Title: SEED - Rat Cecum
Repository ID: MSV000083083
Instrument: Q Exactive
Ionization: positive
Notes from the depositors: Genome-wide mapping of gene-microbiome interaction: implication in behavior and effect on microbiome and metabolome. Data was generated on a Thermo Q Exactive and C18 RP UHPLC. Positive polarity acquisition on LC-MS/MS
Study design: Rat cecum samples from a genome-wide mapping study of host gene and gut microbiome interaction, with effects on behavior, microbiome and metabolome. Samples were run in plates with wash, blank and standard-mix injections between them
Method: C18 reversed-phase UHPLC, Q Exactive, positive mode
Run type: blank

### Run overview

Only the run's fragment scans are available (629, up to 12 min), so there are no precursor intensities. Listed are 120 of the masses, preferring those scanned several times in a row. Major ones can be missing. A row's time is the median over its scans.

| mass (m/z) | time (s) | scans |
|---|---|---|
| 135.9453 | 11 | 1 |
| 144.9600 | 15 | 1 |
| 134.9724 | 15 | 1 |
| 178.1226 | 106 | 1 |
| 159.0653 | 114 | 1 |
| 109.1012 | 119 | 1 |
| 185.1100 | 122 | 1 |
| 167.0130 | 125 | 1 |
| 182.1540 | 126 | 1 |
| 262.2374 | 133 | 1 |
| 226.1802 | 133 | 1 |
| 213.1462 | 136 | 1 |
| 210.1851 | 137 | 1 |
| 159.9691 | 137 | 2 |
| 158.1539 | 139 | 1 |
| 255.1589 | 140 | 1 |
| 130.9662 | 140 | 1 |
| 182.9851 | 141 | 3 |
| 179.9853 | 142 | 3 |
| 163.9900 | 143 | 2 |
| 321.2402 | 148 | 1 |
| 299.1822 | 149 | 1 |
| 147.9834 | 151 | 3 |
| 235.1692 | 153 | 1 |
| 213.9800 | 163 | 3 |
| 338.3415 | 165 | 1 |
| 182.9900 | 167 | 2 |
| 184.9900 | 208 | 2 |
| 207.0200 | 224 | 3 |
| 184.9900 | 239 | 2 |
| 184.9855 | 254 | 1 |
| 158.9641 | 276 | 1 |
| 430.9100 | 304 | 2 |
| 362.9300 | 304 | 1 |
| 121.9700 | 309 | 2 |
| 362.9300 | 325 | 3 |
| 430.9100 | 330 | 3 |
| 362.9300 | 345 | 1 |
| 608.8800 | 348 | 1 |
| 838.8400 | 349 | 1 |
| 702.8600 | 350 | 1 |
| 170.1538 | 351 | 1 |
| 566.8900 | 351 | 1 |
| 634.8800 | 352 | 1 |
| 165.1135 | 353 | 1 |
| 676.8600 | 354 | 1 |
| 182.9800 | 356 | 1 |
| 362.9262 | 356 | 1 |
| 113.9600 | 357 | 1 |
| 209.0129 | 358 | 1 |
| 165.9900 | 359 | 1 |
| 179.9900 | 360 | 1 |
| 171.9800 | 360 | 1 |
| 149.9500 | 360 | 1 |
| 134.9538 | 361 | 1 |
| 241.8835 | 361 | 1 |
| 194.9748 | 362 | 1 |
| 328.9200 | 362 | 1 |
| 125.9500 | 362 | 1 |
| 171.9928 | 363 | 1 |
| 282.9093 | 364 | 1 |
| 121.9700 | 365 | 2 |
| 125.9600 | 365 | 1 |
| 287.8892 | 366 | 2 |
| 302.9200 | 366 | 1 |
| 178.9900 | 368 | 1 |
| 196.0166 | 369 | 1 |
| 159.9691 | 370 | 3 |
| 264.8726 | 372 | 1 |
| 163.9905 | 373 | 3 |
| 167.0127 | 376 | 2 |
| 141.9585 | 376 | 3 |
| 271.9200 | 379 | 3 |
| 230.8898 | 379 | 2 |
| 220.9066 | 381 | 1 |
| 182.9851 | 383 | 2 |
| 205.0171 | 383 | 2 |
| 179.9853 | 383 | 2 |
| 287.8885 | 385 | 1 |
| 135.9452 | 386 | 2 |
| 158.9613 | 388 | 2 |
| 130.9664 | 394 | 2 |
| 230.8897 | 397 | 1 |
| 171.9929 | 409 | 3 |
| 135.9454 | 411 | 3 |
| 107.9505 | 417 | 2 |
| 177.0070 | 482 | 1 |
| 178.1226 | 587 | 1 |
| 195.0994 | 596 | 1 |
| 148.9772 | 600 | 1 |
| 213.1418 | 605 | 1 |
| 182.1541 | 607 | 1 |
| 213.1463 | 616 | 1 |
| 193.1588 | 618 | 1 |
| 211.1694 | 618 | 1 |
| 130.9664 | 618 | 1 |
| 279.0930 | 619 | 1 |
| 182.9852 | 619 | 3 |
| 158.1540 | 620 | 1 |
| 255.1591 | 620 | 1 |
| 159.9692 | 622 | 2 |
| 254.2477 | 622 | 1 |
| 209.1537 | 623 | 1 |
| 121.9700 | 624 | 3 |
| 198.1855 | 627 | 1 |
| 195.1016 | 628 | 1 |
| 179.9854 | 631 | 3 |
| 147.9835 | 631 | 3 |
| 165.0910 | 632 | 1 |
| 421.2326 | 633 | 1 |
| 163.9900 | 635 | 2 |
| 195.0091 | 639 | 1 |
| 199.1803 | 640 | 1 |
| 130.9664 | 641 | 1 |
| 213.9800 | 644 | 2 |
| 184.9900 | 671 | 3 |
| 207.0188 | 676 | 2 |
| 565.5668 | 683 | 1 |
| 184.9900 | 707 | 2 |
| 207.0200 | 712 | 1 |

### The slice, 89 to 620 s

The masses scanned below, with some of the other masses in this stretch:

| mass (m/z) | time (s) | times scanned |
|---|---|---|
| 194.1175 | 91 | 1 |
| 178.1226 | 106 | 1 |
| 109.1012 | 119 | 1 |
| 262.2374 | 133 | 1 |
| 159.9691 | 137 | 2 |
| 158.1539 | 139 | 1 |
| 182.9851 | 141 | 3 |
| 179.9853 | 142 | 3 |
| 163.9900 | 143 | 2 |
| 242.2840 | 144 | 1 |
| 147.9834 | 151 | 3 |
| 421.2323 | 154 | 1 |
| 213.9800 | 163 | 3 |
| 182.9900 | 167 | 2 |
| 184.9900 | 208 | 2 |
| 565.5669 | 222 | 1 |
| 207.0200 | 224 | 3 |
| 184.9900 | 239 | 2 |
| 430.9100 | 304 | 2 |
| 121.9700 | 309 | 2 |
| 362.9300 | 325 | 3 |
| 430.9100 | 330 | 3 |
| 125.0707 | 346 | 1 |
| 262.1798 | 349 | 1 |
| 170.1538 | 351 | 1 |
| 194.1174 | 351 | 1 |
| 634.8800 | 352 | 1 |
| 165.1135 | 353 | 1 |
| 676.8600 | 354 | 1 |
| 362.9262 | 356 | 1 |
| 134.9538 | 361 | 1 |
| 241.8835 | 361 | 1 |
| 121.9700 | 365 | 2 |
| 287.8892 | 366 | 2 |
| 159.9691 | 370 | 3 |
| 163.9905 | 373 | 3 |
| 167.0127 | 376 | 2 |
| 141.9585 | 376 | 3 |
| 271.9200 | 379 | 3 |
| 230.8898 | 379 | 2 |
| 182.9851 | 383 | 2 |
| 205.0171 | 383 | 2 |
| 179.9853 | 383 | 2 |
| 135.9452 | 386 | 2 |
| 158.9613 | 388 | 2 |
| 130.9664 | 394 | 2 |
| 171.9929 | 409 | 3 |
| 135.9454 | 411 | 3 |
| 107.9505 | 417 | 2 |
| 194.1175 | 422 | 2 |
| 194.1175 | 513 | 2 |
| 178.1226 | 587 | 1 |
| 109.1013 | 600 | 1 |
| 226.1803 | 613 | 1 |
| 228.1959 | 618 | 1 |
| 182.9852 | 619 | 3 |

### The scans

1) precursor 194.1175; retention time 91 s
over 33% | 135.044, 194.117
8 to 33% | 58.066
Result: C11H16NO2+; most likely C11H15NO2 as [M+H]+. No structure assigned.
Peak formulas, by exact mass:
194.117 precursor
135.044 C8H7O2+
58.066 C3H8N+
Ranked candidates for C11H15NO2 [M+H]+:
1,3-Benzodioxolylbutanamine, CCC(N)Cc1ccc2c(c1)OCO2, p=0.20
3-[[ethyl(methyl)amino]methyl]benzoic acid, CCN(C)Cc1cccc(C(=O)O)c1, p=0.05
not listed, p=0.75

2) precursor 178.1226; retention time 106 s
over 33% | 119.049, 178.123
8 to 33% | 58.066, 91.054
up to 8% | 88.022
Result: Composition C11H16NO+; not identified further.
Peak formulas, by exact mass:
178.123 precursor
119.049 C8H7O+
91.054 C7H7+
58.066 C3H8N+
Ranked candidates for C11H16NO [M]+:
(3-formylphenyl)methyl-trimethylazanium, C[N+](C)(C)Cc1cccc(C=O)c1, p=0.18
(2-formylphenyl)methyl-trimethylazanium, C[N+](C)(C)Cc1ccccc1C=O, p=0.18
trimethyl(phenacyl)azanium, C[N+](C)(C)CC(=O)c1ccccc1, p=0.16
(4-formylphenyl)methyl-trimethylazanium, C[N+](C)(C)Cc1ccc(C=O)cc1, p=0.04
not listed, p=0.44

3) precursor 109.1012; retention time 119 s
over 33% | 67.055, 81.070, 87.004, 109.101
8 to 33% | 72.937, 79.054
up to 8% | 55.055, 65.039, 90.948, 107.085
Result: Composition C8H13+; not identified further.
Peak formulas, by exact mass:
109.101 precursor
81.070 C6H9+
79.054 C6H7+
67.055 C5H7+
65.039 C5H5+
55.055 C4H7+

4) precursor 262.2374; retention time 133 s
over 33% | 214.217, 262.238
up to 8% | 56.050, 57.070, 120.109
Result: Composition C14H32NO3+; not identified further.
Peak formulas, by exact mass:
262.238 precursor
214.217 C13H28NO+
57.070 C4H9+
56.050 C3H6N+
Ranked candidates:
8-hydroxytetradecanoic acid, CCCCCCC(O)CCCCCCC(=O)O as [M+NH4]+, p=0.26
N,N-bis(2-hydroxyethyl)decan-1-amine oxide, CCCCCCCCCC[N+]([O-])(CCO)CCO as [M+H]+, p=0.09
CCCCCCCCC(O)CCCCC(=O)O as [M+NH4]+, p=0.08
9-hydroxymyristic acid, CCCCCC(O)CCCCCCCC(=O)O as [M+NH4]+, p=0.07
7-Hydroxytetradecanoic Acid, CCCCCCCC(O)CCCCCC(=O)O as [M+NH4]+, p=0.06
not listed, p=0.44

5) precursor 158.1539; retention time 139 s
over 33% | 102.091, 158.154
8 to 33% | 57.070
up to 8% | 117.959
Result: C9H20NO+; most likely C9H19NO as [M+H]+. No structure assigned.
Peak formulas, by exact mass:
158.154 precursor
102.091 C5H12NO+
57.070 C4H9+

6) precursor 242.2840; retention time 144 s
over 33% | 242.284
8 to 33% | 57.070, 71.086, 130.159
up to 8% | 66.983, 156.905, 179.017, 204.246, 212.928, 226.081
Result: Composition C16H36N+; not identified further.
Peak formulas, by exact mass:
242.284 precursor
130.159 C8H20N+
71.086 C5H11+
57.070 C4H9+

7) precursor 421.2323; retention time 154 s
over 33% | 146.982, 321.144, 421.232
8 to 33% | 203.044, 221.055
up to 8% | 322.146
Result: C18H39NaO7P+; most likely C18H39O7P as [M+Na]+. No structure assigned. Class: Organic phosphoric acids and derivatives.
Peak formulas, by exact mass:
421.232 precursor
321.144 C12H27NaO6P+
221.055 C6H15NaO5P+
203.044 C6H13NaO4P+
146.982 C2H5NaO4P+

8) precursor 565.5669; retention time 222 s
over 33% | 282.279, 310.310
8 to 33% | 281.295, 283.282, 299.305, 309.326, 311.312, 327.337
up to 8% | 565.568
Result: C36H73N2O2+; most likely C36H72N2O2 as [M+H]+. No structure assigned.
Peak formulas, by exact mass:
565.568 precursor
327.337 C20H43N2O+
310.310 C20H40NO+
309.326 C20H41N2+
299.305 C18H39N2O+
282.279 C18H36NO+
281.295 C18H37N2+
Ranked candidates for C36H72N2O2 [M+H]+:
N-[2-(hexadecanoylamino)ethyl]octadecanamide, CCCCCCCCCCCCCCCCCC(=O)NCCNC(=O)CCCCCCCCCCCCCCC, p=0.56
not listed, p=0.44

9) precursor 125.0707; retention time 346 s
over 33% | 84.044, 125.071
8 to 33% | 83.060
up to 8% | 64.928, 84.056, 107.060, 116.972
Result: Composition C6H9N2O+; not identified further.
Peak formulas, by exact mass:
125.071 precursor
107.060 C6H7N2+
84.044 C4H6NO+
83.060 C4H7N2+

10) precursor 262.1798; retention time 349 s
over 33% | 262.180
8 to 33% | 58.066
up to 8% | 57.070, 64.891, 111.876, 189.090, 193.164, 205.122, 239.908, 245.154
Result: Composition C16H24NO2+; not identified further.
Peak formulas, by exact mass:
262.180 precursor
245.154 C16H21O2+
205.122 C13H17O2+
189.090 C12H13O2+
58.066 C3H8N+
57.070 C4H9+

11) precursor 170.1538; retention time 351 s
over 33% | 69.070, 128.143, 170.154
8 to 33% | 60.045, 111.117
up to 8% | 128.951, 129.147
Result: Composition C10H20NO+; not identified further.
Peak formulas, by exact mass:
170.154 precursor
128.143 C8H18N+
111.117 C8H15+
69.070 C5H9+
60.045 C2H6NO+

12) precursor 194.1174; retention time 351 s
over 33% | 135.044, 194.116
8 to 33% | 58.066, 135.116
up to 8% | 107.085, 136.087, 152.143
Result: Composition C11H16NO2+; not identified further.
Peak formulas, by exact mass:
194.116 precursor
135.116 C10H15+
135.044 C8H7O2+
107.085 C8H11+
58.066 C3H8N+

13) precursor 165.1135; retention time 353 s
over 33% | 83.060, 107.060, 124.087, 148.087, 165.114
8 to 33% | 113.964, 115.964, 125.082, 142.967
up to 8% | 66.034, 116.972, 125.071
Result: Composition C8H13N4+; not identified further.
Peak formulas, by exact mass:
165.114 precursor
148.087 C8H10N3+
125.082 C5H9N4+
124.087 C6H10N3+
107.060 C6H7N2+
83.060 C4H7N2+
66.034 C4H4N+

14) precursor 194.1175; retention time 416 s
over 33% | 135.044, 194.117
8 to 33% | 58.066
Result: C11H16NO2+; most likely C11H15NO2 as [M+H]+. No structure assigned.
Peak formulas, by exact mass:
194.117 precursor
135.044 C8H7O2+
58.066 C3H8N+
Ranked candidates for C11H15NO2 [M+H]+:
1,3-Benzodioxolylbutanamine, CCC(N)Cc1ccc2c(c1)OCO2, p=0.24
3-[[ethyl(methyl)amino]methyl]benzoic acid, CCN(C)Cc1cccc(C(=O)O)c1, p=0.04
not listed, p=0.72

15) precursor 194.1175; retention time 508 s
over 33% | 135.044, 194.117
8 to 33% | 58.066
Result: C11H16NO2+; most likely C11H15NO2 as [M+H]+. No structure assigned.
Peak formulas, by exact mass:
194.117 precursor
135.044 C8H7O2+
58.066 C3H8N+
Ranked candidates for C11H15NO2 [M+H]+:
1,3-Benzodioxolylbutanamine, CCC(N)Cc1ccc2c(c1)OCO2, p=0.26
3-[[ethyl(methyl)amino]methyl]benzoic acid, CCN(C)Cc1cccc(C(=O)O)c1, p=0.05
not listed, p=0.69

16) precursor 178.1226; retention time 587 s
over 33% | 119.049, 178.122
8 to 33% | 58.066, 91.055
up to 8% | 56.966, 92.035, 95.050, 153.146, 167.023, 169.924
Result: Composition C11H16NO+; not identified further.
Peak formulas, by exact mass:
178.122 precursor
119.049 C8H7O+
95.050 C6H7O+
91.055 C7H7+
58.066 C3H8N+
Ranked candidates for C11H16NO [M]+:
(3-formylphenyl)methyl-trimethylazanium, C[N+](C)(C)Cc1cccc(C=O)c1, p=0.17
(2-formylphenyl)methyl-trimethylazanium, C[N+](C)(C)Cc1ccccc1C=O, p=0.17
trimethyl(phenacyl)azanium, C[N+](C)(C)CC(=O)c1ccccc1, p=0.16
(4-formylphenyl)methyl-trimethylazanium, C[N+](C)(C)Cc1ccc(C=O)cc1, p=0.04
not listed, p=0.46

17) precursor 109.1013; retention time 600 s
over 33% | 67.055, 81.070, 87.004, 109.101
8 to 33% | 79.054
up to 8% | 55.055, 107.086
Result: Composition C8H13+; not identified further.
Peak formulas, by exact mass:
109.101 precursor
81.070 C6H9+
79.054 C6H7+
67.055 C5H7+
55.055 C4H7+

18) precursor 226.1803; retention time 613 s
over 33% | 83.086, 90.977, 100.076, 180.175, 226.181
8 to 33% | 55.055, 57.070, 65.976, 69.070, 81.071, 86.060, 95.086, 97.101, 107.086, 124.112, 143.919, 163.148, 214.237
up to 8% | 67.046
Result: Composition C13H24NO2+; not identified further.
Peak formulas, by exact mass:
226.181 precursor
180.175 C12H22N+
163.148 C12H19+
124.112 C8H14N+
107.086 C8H11+
100.076 C5H10NO+
97.101 C7H13+
95.086 C7H11+
86.060 C4H8NO+
83.086 C6H11+
81.071 C6H9+
69.070 C5H9+
57.070 C4H9+
55.055 C4H7+

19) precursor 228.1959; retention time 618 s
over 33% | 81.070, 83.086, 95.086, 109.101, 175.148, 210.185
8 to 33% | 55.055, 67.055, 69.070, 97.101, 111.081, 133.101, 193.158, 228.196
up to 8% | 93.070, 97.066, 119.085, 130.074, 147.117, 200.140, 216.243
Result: Composition C13H26NO2+; not identified further.
Peak formulas, by exact mass:
228.196 precursor
210.185 C13H24NO+
193.158 C13H21O+
175.148 C13H19+
147.117 C11H15+
133.101 C10H13+
119.085 C9H11+
111.081 C7H11O+
109.101 C8H13+
97.101 C7H13+
97.066 C6H9O+
95.086 C7H11+
93.070 C7H9+
83.086 C6H11+
81.070 C6H9+
69.070 C5H9+
67.055 C5H7+
55.055 C4H7+

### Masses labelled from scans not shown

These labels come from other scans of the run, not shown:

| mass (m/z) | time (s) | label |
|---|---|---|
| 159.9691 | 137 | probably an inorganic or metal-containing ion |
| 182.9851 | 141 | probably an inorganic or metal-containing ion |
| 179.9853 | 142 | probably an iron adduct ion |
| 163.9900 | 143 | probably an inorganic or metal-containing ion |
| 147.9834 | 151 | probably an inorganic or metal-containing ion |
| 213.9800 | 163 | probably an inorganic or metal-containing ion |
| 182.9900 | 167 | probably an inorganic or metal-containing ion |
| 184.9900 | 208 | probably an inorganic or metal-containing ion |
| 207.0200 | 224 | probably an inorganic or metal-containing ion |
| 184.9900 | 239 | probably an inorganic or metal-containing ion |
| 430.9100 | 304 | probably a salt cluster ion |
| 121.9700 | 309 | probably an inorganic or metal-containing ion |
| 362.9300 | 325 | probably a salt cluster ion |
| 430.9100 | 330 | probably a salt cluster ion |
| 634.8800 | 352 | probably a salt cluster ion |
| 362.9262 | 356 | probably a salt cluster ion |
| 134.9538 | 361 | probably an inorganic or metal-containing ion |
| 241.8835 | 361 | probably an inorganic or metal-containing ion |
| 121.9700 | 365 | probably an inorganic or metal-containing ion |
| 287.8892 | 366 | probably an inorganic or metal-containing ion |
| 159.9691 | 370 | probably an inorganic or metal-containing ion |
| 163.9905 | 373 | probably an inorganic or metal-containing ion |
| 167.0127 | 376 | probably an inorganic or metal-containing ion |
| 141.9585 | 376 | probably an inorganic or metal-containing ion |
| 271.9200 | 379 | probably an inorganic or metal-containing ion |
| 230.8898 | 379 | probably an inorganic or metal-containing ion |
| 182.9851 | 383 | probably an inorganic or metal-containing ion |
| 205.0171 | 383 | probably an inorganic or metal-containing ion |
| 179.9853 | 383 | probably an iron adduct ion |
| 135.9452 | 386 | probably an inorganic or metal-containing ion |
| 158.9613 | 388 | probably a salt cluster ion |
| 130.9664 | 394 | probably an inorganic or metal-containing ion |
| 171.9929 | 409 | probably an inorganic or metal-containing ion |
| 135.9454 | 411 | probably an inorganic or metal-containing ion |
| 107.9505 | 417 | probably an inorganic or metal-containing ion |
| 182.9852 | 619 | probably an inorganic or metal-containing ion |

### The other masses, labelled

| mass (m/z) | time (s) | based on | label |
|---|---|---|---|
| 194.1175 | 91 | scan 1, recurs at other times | probably C11H15NO2 [M+H]+ (perhaps background, or a peak's tail) |
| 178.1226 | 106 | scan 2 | C11H16NO+ |
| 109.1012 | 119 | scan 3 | C8H13+ |
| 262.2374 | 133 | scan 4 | C14H32NO3+ |
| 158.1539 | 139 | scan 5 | probably C9H19NO [M+H]+ |
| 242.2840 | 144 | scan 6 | C16H36N+ |
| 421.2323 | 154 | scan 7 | probably C18H39O7P [M+Na]+ |
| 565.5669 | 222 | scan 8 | probably C36H72N2O2 [M+H]+ |
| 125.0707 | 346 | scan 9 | C6H9N2O+ |
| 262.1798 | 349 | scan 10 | C16H24NO2+ |
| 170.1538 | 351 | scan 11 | C10H20NO+ |
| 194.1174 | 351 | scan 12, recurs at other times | C11H16NO2+ (perhaps background, or a peak's tail) |
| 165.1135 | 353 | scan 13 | C8H13N4+ |
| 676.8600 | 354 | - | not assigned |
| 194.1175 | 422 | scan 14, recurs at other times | probably C11H15NO2 [M+H]+ (perhaps background, or a peak's tail) |
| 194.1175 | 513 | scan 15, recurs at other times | probably C11H15NO2 [M+H]+ (perhaps background, or a peak's tail) |
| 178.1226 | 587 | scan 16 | C11H16NO+ |
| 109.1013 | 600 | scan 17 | C8H13+ |
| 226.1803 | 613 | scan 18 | C13H24NO2+ |
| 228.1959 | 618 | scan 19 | C13H26NO2+ |